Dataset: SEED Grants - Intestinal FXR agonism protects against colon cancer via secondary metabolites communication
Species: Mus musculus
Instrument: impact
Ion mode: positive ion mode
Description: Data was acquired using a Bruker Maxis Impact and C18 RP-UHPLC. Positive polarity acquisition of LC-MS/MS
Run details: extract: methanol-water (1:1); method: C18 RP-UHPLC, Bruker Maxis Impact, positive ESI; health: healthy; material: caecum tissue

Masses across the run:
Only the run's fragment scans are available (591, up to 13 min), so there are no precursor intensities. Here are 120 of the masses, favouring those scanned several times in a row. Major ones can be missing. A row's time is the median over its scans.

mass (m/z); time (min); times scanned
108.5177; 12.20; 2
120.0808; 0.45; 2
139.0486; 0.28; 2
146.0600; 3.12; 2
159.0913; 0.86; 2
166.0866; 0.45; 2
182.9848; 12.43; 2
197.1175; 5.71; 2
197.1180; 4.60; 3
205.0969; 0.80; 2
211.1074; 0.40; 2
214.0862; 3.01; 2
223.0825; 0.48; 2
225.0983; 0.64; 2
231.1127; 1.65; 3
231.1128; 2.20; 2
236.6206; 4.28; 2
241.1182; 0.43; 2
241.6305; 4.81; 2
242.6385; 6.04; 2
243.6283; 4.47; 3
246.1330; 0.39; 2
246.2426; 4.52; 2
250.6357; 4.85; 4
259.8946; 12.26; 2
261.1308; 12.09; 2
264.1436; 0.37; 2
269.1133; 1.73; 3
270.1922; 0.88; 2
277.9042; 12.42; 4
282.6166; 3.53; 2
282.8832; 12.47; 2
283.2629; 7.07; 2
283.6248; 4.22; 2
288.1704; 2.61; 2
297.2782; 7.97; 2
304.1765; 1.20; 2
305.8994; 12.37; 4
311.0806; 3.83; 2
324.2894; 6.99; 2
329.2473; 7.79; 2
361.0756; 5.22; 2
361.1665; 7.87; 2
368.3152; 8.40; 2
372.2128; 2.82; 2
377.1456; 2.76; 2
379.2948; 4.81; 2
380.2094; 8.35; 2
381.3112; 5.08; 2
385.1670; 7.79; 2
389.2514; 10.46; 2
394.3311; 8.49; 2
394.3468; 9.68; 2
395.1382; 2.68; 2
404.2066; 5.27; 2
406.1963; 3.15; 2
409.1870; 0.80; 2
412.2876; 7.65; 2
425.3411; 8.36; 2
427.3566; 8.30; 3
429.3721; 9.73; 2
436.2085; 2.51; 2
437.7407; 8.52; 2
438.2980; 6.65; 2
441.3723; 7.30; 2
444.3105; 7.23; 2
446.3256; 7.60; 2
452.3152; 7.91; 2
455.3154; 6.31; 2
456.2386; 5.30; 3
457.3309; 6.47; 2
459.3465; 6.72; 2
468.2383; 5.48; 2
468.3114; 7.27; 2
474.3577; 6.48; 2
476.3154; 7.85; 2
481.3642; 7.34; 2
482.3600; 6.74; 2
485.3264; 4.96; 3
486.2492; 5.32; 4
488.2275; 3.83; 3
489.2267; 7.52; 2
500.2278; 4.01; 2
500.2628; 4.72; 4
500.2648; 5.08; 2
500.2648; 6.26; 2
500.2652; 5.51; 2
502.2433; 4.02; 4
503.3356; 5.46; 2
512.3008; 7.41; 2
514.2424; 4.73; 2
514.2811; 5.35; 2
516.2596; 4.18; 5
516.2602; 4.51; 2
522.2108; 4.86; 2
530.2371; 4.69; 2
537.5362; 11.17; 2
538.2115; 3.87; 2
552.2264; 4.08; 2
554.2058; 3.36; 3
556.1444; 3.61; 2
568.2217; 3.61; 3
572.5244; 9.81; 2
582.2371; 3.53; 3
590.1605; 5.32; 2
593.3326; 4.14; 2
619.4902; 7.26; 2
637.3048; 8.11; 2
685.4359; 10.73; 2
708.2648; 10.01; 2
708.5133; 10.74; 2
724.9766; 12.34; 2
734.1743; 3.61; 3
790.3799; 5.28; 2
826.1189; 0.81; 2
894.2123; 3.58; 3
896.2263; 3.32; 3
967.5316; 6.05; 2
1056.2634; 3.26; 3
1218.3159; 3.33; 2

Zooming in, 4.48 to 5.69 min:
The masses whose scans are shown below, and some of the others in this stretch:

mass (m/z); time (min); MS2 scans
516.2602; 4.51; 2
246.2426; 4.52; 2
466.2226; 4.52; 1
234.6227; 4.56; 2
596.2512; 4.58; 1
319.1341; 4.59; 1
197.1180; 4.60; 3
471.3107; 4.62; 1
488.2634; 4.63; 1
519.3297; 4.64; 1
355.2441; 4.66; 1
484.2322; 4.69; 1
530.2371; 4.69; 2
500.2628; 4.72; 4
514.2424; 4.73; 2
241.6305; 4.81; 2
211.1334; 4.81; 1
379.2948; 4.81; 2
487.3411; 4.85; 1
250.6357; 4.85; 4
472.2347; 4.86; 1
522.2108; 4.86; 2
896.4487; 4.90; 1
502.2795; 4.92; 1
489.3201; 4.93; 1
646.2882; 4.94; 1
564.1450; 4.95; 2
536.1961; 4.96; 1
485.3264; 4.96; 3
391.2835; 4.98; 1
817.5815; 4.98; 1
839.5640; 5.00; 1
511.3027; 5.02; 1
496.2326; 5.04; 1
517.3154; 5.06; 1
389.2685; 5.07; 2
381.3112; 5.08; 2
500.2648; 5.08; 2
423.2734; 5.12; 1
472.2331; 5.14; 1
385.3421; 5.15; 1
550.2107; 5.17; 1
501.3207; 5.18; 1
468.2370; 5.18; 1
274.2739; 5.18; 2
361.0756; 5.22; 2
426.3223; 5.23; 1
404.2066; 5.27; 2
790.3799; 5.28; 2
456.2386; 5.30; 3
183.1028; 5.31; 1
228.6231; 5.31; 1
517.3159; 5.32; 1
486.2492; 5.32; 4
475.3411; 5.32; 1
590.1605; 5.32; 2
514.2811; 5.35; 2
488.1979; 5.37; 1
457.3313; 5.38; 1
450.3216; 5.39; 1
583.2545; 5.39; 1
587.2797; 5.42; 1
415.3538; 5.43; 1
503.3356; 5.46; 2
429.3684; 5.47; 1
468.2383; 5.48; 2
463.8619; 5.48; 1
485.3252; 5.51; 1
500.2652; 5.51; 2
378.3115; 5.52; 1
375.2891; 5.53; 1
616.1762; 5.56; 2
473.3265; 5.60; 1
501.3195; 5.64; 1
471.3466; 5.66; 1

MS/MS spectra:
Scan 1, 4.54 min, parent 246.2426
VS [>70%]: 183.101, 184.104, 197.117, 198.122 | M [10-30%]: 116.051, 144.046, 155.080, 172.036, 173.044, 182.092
Ion formula C14H32NO2+; adduct and structure open. This scan alone may not settle the call. Some main peaks are unassigned, so the spectrum may be mixed.

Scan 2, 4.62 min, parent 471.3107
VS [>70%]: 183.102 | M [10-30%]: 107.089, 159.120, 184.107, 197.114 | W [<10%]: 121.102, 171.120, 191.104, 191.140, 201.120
Ion formula C29H43O5+; adduct and structure open. This scan alone may not settle the call.

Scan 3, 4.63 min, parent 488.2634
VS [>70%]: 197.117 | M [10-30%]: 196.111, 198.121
Ion formula probably C27H38NO7+. This scan alone may not settle the call. (p = 0.78).
Assigned peaks: 197.117: C11H17O3+ | 196.111: C14H14N+

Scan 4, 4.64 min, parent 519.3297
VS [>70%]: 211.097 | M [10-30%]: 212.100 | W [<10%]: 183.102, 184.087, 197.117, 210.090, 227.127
Ion formula probably C30H47O7+. This scan alone may not settle the call. (p = 0.64).
Assigned peaks: 227.127: C12H19O4+ | 211.097: C11H15O4+ | 197.117: C11H17O3+ | 183.102: C10H15O3+

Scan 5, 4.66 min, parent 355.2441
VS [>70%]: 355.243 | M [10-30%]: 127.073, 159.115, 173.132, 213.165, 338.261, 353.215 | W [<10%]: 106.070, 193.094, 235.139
Ion formula probably C18H36NaO5+. Another ion of the same compound would help confirm this.

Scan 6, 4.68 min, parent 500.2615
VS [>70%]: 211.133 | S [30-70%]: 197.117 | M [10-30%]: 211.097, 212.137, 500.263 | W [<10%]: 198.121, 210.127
Ion formula probably C31H35N2O4+. The selected precursor is its M+1 isotope peak. (p = 0.68)

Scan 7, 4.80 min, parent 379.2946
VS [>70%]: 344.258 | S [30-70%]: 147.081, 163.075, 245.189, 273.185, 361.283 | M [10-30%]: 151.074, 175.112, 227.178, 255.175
Ion formula probably C22H39N2O3+. (p = 0.54).
Assigned peaks: 344.258: C22H34NO2+ loss of H2O + NH3 | 245.189: C17H25O+ | 175.112: C12H15O+ | 163.075: C10H11O2+ | 147.081: C10H11O+

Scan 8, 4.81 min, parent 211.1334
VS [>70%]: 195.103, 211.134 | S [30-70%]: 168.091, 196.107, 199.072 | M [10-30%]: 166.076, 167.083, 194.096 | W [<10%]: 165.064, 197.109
Ion formula probably C12H19O3+. May be an in-source fragment.

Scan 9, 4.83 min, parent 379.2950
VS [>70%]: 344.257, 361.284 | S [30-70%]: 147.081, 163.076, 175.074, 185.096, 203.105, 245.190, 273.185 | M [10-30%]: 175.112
Ion formula probably C22H39N2O3+. (p = 0.54).
Assigned peaks: 361.284: C22H37N2O2+ loss of H2O | 344.257: C22H34NO2+ loss of H2O + NH3 | 245.190: C17H25O+ | 185.096: C13H13O+ | 175.112: C12H15O+ | 163.076: C10H11O2+ | 147.081: C10H11O+

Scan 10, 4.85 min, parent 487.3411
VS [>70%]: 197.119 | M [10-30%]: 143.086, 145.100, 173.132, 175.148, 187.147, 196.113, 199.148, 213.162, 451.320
Ion formula C30H47O5+; adduct and structure open. (p = 1.00).
Assigned peaks: 451.320: C30H43O3+ loss of 2 H2O | 213.162: C16H21+ | 199.148: C15H19+ | 187.147: C14H19+ | 175.148: C13H19+ | 173.132: C13H17+ | 145.100: C11H13+ | 143.086: C11H11+

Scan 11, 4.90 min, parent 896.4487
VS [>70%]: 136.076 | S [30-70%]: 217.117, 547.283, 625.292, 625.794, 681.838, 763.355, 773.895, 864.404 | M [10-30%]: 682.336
Low-mass fragments fit 136.076 C8H10NO+. Possible markers: 136.076 (tyrosine immonium).

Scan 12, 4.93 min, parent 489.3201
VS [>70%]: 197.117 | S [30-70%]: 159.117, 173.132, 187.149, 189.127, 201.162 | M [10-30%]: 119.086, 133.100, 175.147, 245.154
Ion formula probably C29H45O6+. (p = 0.89).
Structure candidates for C29H44O6 [M+H]+, most likely first: CC1(C)CCC2(C(=O)O)CCC3=C(CCC4C3(C)CCC3C4(C)CC(O)C(O)C3(C)C(=O)O)C2C1, p=0.15 | not listed, p=0.85
Assigned peaks: 245.154: C16H21O2+ | 197.117: C11H17O3+ | 189.127: C13H17O+ | 187.149: C14H19+ | 175.147: C13H19+ | 173.132: C13H17+ | 159.117: C12H15+ | 133.100: C10H13+

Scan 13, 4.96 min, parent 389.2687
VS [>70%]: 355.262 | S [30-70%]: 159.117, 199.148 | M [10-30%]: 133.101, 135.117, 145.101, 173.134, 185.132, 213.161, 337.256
Level 3: related to the [M+H-H2O]+ ion of 1beta,3alpha,7alpha-Trihydroxy-5beta-cholan-24-oic Acid, CC(CCC(=O)O)C1CCC2C3C(O)CC4CC(O)CC(O)C4(C)C3CCC12C, with -H2 (-2.0157 Da). 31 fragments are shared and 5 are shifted. That gives C24H37O4+. The scaffold is a hypothesis.
Assigned peaks: 199.148: C15H19+ | 185.132: C14H17+ | 159.117: C12H15+ | 145.101: C11H13+ | 135.117: C10H15+ | 133.101: C10H13+

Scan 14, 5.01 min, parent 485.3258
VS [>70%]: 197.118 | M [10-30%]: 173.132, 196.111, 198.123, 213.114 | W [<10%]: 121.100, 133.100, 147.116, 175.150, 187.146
Ion formula C30H45O5+; adduct and structure open. This scan alone may not settle the call.

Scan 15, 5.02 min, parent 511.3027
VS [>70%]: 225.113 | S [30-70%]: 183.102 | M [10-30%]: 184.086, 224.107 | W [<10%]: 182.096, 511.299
Ion formula probably C29H44NaO6+. This scan alone may not settle the call. (p = 0.78).
Assigned peaks: 511.299: precursor | 225.113: C12H17O4+ | 184.086: C11H13NaO+•

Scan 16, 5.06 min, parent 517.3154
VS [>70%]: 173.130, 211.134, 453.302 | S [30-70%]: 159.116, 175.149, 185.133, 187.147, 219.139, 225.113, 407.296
Ion formula C30H45O7+; adduct and structure open. This scan alone may not settle the call.

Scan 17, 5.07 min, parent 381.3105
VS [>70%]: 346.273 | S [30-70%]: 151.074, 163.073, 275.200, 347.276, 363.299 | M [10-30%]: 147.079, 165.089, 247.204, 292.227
Ion formula C22H41N2O3+; adduct and structure open. This scan alone may not settle the call. (p = 0.91).
Assigned peaks: 363.299: C22H39N2O2+ loss of H2O | 346.273: C22H36NO2+ loss of H2O + NH3 | 292.227: C18H30NO2+ loss of C4H11NO | 151.074: C9H11O2+

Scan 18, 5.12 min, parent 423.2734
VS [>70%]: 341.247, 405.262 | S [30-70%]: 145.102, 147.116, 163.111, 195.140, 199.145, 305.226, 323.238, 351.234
C24H39O6+; most likely C24H38O6 as [M+H]+. No structure assigned. (p = 0.90).
Assigned peaks: 405.262: C24H37O5+ loss of H2O | 341.247: C23H33O2+ | 305.226: C23H29+ | 163.111: C11H15O+ | 147.116: C11H15+

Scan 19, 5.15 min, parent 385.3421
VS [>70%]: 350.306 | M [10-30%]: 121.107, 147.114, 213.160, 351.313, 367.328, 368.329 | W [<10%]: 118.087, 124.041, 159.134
Ion formula probably C22H45N2O3+. (p = 0.81).
Assigned peaks: 350.306: C22H40NO2+ loss of H2O + NH3 | 213.160: C11H21N2O2+

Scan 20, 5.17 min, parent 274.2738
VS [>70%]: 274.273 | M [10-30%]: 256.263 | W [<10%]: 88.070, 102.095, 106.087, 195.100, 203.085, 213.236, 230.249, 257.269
Ion formula C16H36NO2+; adduct and structure open. (p = 0.99).
Structure candidates, most likely first: Palmitic acid, CCCCCCCCCCCCCCCC(=O)O as [M+NH4]+, p=0.23 | Lauryldiethanolamine, CCCCCCCCCCCCN(CCO)CCO as [M+H]+, p=0.05 | not listed, p=0.72
Assigned peaks: 274.273: precursor | 256.263: C16H34NO+ loss of H2O | 106.087: C4H12NO2+

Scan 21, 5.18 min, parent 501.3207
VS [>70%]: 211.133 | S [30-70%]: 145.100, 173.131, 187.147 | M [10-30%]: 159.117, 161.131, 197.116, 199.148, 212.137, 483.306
Ion formula C30H45O6+; adduct and structure open.

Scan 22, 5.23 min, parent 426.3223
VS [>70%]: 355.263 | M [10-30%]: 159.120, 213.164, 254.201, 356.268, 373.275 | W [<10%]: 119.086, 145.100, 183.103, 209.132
Tentatively cholic acid, CC(CCC(=O)O)C1CCC2C3C(O)CC4CC(O)CCC4(C)C3CC(O)C12C or a related isomer (C24H40O5, [M+NH4]+). This scan alone may not settle the call. (p = 0.65).
Structure candidates for C24H40O5 [M+NH4]+, most likely first: cholic acid, CC(CCC(=O)O)C1CCC2C3C(O)CC4CC(O)CCC4(C)C3CC(O)C12C, p=0.10 | 1beta,3alpha,7alpha-Trihydroxy-5beta-cholan-24-oic Acid, CC(CCC(=O)O)C1CCC2C3C(O)CC4CC(O)CC(O)C4(C)C3CCC12C, p=0.05 | avicholic acid, CC(CCC(=O)O)C1C(O)CC2C3C(O)CC4CC(O)CCC4(C)C3CCC21C, p=0.03 | not listed, p=0.82
Assigned peaks: 355.263: C24H35O2+ | 213.164: C16H21+ | 209.132: C16H17+ | 119.086: C9H11+

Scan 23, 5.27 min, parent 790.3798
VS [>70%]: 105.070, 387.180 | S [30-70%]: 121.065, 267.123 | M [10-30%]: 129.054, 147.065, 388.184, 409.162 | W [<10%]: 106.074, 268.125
Ion formula probably C44H56NO12+. Another ion of the same compound would help confirm this. (p = 0.69).
Assigned peaks: 387.180: C22H27O6+ | 267.123: C14H19O5+ | 147.065: C6H11O4+ | 129.054: C6H9O3+ | 121.065: C8H9O+ | 105.070: C8H9+

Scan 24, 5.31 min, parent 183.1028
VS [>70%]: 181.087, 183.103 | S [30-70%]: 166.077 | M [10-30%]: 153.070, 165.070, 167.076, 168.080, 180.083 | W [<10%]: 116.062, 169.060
Precursor loses NH3 to 166.077.

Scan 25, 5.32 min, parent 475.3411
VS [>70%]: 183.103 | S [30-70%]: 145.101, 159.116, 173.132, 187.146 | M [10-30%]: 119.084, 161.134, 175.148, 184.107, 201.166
Ion formula C29H47O5+; adduct and structure open. This scan alone may not settle the call.

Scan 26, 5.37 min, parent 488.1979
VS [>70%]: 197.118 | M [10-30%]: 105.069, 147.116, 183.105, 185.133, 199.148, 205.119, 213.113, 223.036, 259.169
No confident match or formula.

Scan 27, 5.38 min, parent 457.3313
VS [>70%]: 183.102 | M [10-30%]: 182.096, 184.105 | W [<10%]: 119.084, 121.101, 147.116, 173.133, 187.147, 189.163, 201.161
Ion formula C29H45O4+; adduct and structure open. This scan alone may not settle the call.

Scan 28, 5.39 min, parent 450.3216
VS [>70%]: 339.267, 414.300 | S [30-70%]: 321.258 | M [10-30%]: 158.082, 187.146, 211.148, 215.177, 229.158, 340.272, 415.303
glycodeoxycholic acid, CC(CCC(=O)NCC(=O)O)C1CCC2C3CCC4CC(O)CCC4(C)C3CC(O)C12C or a close isomer (C26H43NO5, [M+H]+). (p = 0.95). Likely class: Steroids and steroid derivatives.
Structure candidates for C26H43NO5 [M+H]+, most likely first: glycodeoxycholic acid, CC(CCC(=O)NCC(=O)O)C1CCC2C3CCC4CC(O)CCC4(C)C3CC(O)C12C, p=0.46 | Glycoursodeoxycholic acid, CC(CCC(=O)NCC(=O)O)C1CCC2C3C(O)CC4CC(O)CCC4(C)C3CCC12C, p=0.11 | Glycohyodeoxycholic acid, CC(CCC(=O)NCC(=O)O)C1CCC2C3CC(O)C4CC(O)CCC4(C)C3CCC12C, p=0.05 | not listed, p=0.38
Assigned peaks: 414.300: C26H40NO3+ loss of 2 H2O | 339.267: C24H35O+ | 321.258: C24H33+ | 229.158: C16H21O+ | 211.148: C16H19+ | 158.082: C7H12NO3+

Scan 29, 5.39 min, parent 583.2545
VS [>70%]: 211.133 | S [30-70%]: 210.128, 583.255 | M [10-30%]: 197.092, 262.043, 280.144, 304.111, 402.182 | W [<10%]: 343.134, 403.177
Ion formula probably C33H35N4O6+. (p = 0.54).
Structure candidates for C33H34N4O6 [M+H]+, most likely first: C=Cc1c(C=C2NC(=O)C(CCC(=O)O)=C2C)[nH]c(C=c2[nH]c(=CC3=NC(=O)C(CCC(=O)O)=C3C)c(C)c2C=C)c1C, p=0.20 | C=CC1=C(C)C(C=c2[nH]c(=Cc3[nH]c(C=C4NC(=O)C(C)=C4CCC(=O)O)c(CCC(=O)O)c3C)c(C)c2C=C)=NC1=O, p=0.04 | not listed, p=0.76
Assigned peaks: 583.255: precursor | 403.177: C23H23N4O3+ | 304.111: C23H14N+ | 280.144: C17H18N3O+ | 211.133: C12H19O3+ | 210.128: C15H16N+ | 197.092: C9H13N2O3+

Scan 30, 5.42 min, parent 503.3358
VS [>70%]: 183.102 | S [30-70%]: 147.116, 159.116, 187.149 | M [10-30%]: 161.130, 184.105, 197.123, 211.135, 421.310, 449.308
Ion formula C30H47O6+; adduct and structure open. This scan alone may not settle the call.

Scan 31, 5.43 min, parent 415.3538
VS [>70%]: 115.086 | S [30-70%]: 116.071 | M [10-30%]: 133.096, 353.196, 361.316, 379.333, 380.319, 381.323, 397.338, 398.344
Ion formula probably C23H47N2O4+. This scan alone may not settle the call. (p = 0.80).
Assigned peaks: 116.071: C5H10NO2+ | 115.086: C5H11N2O+

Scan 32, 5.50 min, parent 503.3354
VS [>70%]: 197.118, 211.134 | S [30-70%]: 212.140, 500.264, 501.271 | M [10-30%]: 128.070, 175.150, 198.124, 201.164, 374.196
Ion formula probably C30H47O6+. This scan alone may not settle the call.

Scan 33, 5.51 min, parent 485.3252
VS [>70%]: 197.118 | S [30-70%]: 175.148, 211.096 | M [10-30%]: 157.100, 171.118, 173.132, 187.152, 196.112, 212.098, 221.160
Ion formula C30H45O5+; adduct and structure open.

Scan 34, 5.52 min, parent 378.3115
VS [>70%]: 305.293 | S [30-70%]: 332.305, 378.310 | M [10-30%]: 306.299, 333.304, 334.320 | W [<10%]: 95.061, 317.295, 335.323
C22H40N3O2+; most likely C22H39N3O2 as [M+H]+. No structure assigned.

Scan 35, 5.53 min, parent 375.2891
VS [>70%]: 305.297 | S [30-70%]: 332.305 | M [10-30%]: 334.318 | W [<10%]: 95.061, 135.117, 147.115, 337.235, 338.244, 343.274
Ion formula C24H39O3+; adduct and structure open. This scan alone may not settle the call. Some main peaks are unassigned, so the spectrum may be mixed.

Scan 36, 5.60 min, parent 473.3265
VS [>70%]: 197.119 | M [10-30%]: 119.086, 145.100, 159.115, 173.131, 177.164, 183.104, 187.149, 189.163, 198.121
Ion formula C29H45O5+; adduct and structure open. This scan alone may not settle the call.

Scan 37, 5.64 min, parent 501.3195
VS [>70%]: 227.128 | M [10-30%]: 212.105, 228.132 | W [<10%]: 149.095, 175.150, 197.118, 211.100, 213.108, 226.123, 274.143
Ion formula C30H45O6+; adduct and structure open. This scan alone may not settle the call. (p = 0.98).
Assigned peaks: 227.128: C12H19O4+ | 212.105: C11H16O4+• | 149.095: C10H13O+

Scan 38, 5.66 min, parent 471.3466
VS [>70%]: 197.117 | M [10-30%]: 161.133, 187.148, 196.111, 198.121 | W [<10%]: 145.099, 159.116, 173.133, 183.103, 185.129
Ion formula C30H47O4+; adduct and structure open. (p = 1.00).
Assigned peaks: 197.117: C11H17O3+ | 187.148: C14H19+ | 173.133: C13H17+ | 161.133: C12H17+ | 159.116: C12H15+

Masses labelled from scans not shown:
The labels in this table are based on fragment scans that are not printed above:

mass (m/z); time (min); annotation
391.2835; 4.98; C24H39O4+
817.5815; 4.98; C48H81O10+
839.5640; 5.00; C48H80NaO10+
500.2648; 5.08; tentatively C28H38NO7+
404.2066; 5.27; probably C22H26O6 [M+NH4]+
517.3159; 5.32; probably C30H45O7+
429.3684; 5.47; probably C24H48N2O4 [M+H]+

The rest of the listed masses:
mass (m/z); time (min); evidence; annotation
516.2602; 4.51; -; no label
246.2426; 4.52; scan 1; probably C14H32NO2+ (the spectrum may be mixed)
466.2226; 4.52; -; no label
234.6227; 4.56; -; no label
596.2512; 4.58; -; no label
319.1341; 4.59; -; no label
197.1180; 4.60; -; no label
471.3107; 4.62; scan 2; probably C29H43O5+
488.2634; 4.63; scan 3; tentatively C27H38NO7+
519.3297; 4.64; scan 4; tentatively C30H47O7+
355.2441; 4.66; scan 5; tentatively C18H36NaO5+
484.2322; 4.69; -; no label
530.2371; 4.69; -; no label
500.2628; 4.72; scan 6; perhaps an isotope peak of C31H35N2O4+
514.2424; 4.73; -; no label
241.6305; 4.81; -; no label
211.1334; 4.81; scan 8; tentatively C12H19O3+
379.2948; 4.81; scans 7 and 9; tentatively C22H39N2O3+
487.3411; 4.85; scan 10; C30H47O5+
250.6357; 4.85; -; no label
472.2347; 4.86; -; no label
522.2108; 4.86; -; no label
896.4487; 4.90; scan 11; no label
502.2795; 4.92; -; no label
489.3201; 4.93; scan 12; tentatively C29H45O6+
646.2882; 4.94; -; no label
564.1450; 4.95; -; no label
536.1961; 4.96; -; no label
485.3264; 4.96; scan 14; probably C30H45O5+
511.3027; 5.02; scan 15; tentatively C29H44NaO6+
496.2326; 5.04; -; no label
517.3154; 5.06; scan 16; probably C30H45O7+
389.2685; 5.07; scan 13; C24H37O4+
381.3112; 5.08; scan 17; probably C22H41N2O3+
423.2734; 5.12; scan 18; probably C24H38O6 [M+H]+
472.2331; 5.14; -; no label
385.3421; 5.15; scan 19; tentatively C22H45N2O3+
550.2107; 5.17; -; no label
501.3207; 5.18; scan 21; probably C30H45O6+
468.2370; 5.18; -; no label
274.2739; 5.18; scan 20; C16H36NO2+
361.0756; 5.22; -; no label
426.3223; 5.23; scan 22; tentatively cholic acid or an isomer, C24H40O5 [M+NH4]+
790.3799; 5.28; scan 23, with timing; probably [2M+NH4]+ of the molecule that gives 404.2066 (C22H26O6)
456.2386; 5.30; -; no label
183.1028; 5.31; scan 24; no label
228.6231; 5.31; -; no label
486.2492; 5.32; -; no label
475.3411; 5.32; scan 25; probably C29H47O5+
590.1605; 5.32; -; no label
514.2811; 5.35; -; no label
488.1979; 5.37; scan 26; no label
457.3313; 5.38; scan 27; probably C29H45O4+
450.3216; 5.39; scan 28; glycodeoxycholic acid or an isomer, C26H43NO5 [M+H]+
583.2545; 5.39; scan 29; tentatively C33H35N4O6+
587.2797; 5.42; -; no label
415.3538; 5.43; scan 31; tentatively C23H47N2O4+
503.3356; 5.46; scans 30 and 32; probably C30H47O6+
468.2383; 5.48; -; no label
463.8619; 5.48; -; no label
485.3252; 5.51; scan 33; probably C30H45O5+
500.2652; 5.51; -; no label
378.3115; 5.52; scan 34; probably C22H39N3O2 [M+H]+
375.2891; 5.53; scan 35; probably C24H39O3+ (the spectrum may be mixed)
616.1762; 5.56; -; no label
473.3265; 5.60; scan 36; probably C29H45O5+
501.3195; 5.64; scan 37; probably C30H45O6+
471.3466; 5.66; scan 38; C30H47O4+

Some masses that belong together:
- At 5.27 min, 2 masses probably come from one molecule, C22H26O6: 404.2066 [M+NH4]+ and 790.3799 [2M+NH4]+.